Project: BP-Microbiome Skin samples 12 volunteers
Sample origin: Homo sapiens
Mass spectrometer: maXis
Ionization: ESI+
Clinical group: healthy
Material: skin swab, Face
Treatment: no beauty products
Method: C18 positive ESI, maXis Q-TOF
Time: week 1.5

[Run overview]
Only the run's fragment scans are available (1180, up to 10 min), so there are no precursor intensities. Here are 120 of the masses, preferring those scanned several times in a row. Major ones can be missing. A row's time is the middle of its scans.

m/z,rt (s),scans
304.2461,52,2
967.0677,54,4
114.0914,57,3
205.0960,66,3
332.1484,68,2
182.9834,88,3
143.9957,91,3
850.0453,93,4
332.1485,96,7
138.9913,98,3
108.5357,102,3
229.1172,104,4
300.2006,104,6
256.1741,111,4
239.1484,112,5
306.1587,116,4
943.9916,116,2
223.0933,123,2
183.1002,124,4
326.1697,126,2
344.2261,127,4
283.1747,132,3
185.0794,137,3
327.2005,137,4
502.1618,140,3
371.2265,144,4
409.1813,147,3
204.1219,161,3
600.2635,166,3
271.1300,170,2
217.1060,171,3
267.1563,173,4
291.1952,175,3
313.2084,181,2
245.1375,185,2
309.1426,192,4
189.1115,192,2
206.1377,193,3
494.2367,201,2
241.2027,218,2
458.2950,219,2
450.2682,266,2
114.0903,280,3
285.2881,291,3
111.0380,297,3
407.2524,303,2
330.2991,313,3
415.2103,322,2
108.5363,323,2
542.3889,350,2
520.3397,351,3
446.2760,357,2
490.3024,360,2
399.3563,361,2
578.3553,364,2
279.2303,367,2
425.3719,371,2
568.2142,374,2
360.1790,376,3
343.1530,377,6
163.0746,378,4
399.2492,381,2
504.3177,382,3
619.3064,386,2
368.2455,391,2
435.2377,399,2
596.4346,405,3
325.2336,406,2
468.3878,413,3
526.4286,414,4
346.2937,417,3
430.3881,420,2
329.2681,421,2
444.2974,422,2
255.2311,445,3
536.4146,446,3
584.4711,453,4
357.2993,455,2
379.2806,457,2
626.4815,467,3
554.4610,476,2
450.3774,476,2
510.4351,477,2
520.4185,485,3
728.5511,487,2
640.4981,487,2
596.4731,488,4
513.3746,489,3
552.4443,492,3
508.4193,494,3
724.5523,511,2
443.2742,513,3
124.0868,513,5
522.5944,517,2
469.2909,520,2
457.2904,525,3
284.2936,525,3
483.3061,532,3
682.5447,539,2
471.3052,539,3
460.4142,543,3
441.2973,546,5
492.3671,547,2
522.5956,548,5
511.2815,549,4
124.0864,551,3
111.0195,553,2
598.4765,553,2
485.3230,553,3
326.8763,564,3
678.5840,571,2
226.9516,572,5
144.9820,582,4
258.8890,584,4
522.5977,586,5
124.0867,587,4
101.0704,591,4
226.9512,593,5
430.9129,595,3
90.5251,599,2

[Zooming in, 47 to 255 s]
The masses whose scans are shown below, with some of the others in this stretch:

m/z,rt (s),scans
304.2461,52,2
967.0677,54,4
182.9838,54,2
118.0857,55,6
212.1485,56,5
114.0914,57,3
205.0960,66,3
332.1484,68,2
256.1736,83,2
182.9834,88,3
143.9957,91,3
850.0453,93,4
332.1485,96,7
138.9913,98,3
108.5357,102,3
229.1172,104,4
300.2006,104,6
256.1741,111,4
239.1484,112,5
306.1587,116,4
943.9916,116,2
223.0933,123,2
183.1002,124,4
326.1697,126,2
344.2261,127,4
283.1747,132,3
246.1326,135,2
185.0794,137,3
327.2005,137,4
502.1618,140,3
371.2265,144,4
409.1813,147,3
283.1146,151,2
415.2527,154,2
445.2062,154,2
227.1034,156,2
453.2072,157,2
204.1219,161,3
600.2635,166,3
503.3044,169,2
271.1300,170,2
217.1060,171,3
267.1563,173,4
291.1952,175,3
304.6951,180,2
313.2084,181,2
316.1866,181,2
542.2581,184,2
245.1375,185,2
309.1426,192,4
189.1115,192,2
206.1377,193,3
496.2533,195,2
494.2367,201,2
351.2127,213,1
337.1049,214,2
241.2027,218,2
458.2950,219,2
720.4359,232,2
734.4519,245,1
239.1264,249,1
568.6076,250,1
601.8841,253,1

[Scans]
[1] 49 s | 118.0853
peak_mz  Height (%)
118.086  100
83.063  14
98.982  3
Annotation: Ion formula probably C5H12NO2+. This scan alone may not settle the call.

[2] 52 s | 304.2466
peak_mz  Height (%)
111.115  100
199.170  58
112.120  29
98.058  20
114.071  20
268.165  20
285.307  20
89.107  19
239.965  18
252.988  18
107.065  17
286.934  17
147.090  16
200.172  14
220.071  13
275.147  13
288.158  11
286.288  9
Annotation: Ion formula probably C16H34NO4+. This scan alone may not settle the call. Some main peaks are unassigned, so the spectrum may be mixed.

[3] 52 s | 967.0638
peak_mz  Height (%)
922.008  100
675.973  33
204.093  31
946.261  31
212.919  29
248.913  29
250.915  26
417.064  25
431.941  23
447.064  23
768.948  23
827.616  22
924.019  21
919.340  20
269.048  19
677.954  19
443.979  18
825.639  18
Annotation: Neutral losses: C2H7N to 922.008.

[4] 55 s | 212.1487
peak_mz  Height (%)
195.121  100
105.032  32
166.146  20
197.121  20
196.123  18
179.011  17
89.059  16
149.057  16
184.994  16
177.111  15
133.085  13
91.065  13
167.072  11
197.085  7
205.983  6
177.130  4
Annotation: Ion formula probably C8H22NO5+.

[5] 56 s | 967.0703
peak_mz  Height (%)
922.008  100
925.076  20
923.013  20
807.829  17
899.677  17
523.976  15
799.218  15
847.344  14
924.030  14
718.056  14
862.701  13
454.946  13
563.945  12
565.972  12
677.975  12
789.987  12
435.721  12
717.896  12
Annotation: Neutral losses: C2H7N to 922.008.

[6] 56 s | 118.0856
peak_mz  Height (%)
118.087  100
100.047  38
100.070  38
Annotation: Composition C5H12NO2+; not identified further. This scan alone may not settle the call.

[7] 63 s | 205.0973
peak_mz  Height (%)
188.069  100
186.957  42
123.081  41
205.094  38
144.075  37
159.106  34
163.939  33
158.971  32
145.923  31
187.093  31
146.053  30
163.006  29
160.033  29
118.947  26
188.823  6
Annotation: Ion formula probably C11H13N2O2+. Some main peaks are unassigned, so the spectrum may be mixed.

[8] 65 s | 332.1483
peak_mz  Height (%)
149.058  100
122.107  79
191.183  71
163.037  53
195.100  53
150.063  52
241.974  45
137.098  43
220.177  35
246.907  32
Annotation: Ion formula probably C18H22NO5+. This scan alone may not settle the call. Some main peaks are unassigned, so the spectrum may be mixed.

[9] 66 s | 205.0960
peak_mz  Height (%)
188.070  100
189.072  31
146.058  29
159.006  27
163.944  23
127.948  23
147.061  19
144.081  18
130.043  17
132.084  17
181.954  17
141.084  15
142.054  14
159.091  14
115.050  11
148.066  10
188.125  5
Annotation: Likely formula C11H12N2O2 ([M+H]+, ion C11H13N2O2+). Some main peaks are unassigned, so the spectrum may be mixed.

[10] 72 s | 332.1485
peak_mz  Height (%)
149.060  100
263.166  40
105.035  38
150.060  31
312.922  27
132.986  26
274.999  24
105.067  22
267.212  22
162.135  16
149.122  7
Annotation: Ion formula probably C18H22NO5+. This scan alone may not settle the call. Some main peaks are unassigned, so the spectrum may be mixed.

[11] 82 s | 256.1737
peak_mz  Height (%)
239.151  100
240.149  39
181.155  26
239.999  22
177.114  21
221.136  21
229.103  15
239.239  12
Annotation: Ion formula probably C10H26NO6+. This scan alone may not settle the call. Some main peaks are unassigned, so the spectrum may be mixed.

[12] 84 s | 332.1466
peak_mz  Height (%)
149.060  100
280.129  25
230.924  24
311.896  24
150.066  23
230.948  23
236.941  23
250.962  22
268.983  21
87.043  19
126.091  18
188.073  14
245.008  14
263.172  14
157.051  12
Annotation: Composition C18H22NO5+; not identified further. This scan alone may not settle the call. Some main peaks are unassigned, so the spectrum may be mixed.

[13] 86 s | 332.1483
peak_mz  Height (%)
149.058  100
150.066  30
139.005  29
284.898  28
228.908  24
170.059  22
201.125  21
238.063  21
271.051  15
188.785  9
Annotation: Composition C18H22NO5+; not identified further. This scan alone may not settle the call. Some main peaks are unassigned, so the spectrum may be mixed.

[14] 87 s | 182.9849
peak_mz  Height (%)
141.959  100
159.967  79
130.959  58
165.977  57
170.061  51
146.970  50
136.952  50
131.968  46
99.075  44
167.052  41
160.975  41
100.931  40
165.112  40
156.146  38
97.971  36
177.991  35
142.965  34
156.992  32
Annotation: Likely inorganic or metal-containing ion. This scan alone may not settle the call. Estimated probability 0.78.

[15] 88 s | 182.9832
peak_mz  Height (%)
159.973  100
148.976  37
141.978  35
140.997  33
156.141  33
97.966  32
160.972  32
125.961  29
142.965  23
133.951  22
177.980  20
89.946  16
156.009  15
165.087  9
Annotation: Likely inorganic or metal-containing ion. This scan alone may not settle the call. Estimated probability 0.72.

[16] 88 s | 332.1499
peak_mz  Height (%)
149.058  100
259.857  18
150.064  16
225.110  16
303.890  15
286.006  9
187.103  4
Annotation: Ion formula probably C18H22NO5+. Estimated probability 0.66.
Peak formulas, by exact mass:
  149.058 C9H9O2+

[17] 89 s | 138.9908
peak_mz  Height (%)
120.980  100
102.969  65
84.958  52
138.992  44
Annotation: Reads as calcium adduct ion (CaCH7O5+). This scan alone may not settle the call. Estimated probability 0.83.

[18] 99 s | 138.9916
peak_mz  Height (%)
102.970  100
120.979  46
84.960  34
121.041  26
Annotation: Reads as calcium adduct ion (CaCH7O5+). Estimated probability 0.79.

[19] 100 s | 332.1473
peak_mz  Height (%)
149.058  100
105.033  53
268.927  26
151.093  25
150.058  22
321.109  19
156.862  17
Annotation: Composition C18H22NO5+; not identified further. This scan alone may not settle the call. Some main peaks are unassigned, so the spectrum may be mixed.

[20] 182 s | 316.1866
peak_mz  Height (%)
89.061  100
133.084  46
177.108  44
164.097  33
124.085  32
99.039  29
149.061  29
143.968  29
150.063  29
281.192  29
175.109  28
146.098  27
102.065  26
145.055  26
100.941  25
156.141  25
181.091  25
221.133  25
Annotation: Fragments with one fitting formula: 102.065 C3H8N3O+, 89.061 C4H9O2+.

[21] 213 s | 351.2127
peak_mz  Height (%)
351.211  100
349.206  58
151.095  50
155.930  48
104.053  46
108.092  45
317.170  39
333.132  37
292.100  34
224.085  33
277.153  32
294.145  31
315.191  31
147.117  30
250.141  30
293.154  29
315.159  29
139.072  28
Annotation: Neutral losses: 2 H2O to 315.191. Fragments with one fitting formula: 147.117 C11H15+.

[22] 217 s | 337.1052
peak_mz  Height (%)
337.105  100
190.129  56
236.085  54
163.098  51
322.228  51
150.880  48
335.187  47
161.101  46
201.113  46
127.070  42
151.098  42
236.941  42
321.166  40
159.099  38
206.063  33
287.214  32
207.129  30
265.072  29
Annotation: Ion formula probably C18H18NaO5+. This ion alone may not settle the call. Some main peaks are unassigned, so the spectrum may be mixed.

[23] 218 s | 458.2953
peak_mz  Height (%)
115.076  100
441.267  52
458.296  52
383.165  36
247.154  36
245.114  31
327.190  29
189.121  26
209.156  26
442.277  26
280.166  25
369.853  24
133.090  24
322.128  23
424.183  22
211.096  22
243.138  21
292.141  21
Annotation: Neutral losses: NH3 to 441.267. Fragments with one fitting formula: 115.076 C6H11O2+.

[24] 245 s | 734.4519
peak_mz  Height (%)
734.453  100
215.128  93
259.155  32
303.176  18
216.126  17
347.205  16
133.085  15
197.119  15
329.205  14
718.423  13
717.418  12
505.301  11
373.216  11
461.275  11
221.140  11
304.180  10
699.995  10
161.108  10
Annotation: No confident match or formula.

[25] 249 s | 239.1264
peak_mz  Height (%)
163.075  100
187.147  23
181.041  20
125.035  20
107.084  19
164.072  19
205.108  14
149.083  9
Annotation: Likely formula C13H18O4 ([M+H]+, ion C13H19O4+). This scan alone may not settle the call. Estimated probability 0.92.
Chance of each structure for C13H18O4 [M+H]+:
  1-(2-hydroxypropoxy)propan-2-yl benzoate, CC(O)COCC(C)OC(=O)c1ccccc1: 0.17
  1-(1-hydroxypropan-2-yloxy)propan-2-yl benzoate, CC(CO)OCC(C)OC(=O)c1ccccc1: 0.08
  2-(2-hydroxypropoxy)propyl benzoate, CC(O)COC(C)COC(=O)c1ccccc1: 0.08
  3-(3-hydroxypropoxy)propyl benzoate, O=C(OCCCOCCCO)c1ccccc1: 0.05
  2-(1-hydroxypropan-2-yloxy)propyl benzoate, CC(CO)OC(C)COC(=O)c1ccccc1: 0.04
  not listed: 0.58
Peak formulas, by exact mass:
  163.075 C10H11O2+
  107.084 C8H11+

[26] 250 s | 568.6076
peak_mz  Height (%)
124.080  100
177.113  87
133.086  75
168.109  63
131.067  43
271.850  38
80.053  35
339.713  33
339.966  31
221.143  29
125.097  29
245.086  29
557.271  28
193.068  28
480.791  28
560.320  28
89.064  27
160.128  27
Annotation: Fragments with one fitting formula: 125.097 C8H13O+.

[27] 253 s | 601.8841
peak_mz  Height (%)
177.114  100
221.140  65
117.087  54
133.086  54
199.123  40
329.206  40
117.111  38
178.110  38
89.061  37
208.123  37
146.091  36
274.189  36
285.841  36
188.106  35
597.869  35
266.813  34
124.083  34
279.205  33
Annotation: Fragments with one fitting formula: 146.091 C5H12N3O2+, 89.061 C4H9O2+.

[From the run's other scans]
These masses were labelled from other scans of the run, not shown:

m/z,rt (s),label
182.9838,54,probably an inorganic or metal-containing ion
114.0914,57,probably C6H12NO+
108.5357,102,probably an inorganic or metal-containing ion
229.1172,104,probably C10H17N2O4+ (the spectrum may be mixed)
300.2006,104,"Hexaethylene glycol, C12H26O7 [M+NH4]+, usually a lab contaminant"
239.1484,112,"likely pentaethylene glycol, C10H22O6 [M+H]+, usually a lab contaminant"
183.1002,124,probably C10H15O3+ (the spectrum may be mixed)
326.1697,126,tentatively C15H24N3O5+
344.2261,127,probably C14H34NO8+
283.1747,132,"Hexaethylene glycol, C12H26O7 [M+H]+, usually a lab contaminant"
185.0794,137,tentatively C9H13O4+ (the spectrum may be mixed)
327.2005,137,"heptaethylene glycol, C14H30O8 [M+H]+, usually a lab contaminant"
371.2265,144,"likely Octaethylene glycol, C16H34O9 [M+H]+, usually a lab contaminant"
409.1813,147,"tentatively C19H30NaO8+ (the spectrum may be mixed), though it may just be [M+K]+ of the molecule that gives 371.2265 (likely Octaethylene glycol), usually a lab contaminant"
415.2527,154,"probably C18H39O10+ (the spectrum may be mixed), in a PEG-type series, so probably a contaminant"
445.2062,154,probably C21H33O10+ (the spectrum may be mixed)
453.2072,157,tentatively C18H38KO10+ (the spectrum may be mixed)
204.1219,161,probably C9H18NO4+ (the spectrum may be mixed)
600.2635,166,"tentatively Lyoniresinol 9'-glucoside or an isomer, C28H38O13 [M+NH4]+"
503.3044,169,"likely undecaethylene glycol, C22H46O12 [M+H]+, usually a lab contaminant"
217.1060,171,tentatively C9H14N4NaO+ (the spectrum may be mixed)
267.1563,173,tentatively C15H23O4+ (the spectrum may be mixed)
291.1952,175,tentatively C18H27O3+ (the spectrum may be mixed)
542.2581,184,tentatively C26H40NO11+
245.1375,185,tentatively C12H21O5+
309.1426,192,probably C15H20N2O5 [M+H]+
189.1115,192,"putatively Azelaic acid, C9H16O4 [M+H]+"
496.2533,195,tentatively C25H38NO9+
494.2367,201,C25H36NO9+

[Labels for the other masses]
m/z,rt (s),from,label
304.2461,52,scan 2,tentatively C16H34NO4+ (the spectrum may be mixed)
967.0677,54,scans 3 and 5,unassigned
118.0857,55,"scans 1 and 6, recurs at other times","tentatively C5H12NO2+ (perhaps background, or a peak's tail)"
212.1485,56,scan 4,tentatively C8H22NO5+
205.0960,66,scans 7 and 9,probably C11H12N2O2 [M+H]+ (the spectrum may be mixed)
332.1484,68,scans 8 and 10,tentatively C18H22NO5+ (the spectrum may be mixed)
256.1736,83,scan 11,tentatively C10H26NO6+ (the spectrum may be mixed)
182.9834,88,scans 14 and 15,probably an inorganic or metal-containing ion
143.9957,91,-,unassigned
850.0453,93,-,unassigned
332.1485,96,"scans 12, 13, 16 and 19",probably C18H22NO5+ (the spectrum may be mixed)
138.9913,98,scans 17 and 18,probably a calcium adduct ion
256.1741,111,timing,"probably [M+NH4]+ of the molecule that gives 239.1484 (likely pentaethylene glycol), usually a lab contaminant"
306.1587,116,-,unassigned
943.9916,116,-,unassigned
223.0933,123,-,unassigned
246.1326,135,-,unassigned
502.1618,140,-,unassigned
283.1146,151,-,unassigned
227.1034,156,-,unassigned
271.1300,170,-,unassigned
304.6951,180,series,"likely a PEG-type polymer or detergent, one of a series 44.026 Da apart in neutral mass"
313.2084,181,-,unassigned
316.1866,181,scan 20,unassigned
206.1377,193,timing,probably [M+NH4]+ of the molecule that gives 189.1115 (putatively Azelaic acid)
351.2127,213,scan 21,unassigned
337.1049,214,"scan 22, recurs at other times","tentatively C18H18NaO5+ (the spectrum may be mixed) (perhaps background, or a peak's tail)"
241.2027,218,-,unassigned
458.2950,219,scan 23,unassigned
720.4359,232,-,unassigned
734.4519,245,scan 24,unassigned
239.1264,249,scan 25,probably C13H18O4 [M+H]+
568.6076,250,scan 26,unassigned
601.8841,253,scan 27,unassigned

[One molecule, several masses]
- At 112 s, 2 masses probably come from one molecule, likely pentaethylene glycol (C10H22O6), usually a lab contaminant: 239.1484 [M+H]+ and 256.1741 [M+NH4]+.
- At 192 s, 2 masses probably come from one molecule, putatively Azelaic acid (C9H16O4): 189.1115 [M+H]+ and 206.1377 [M+NH4]+.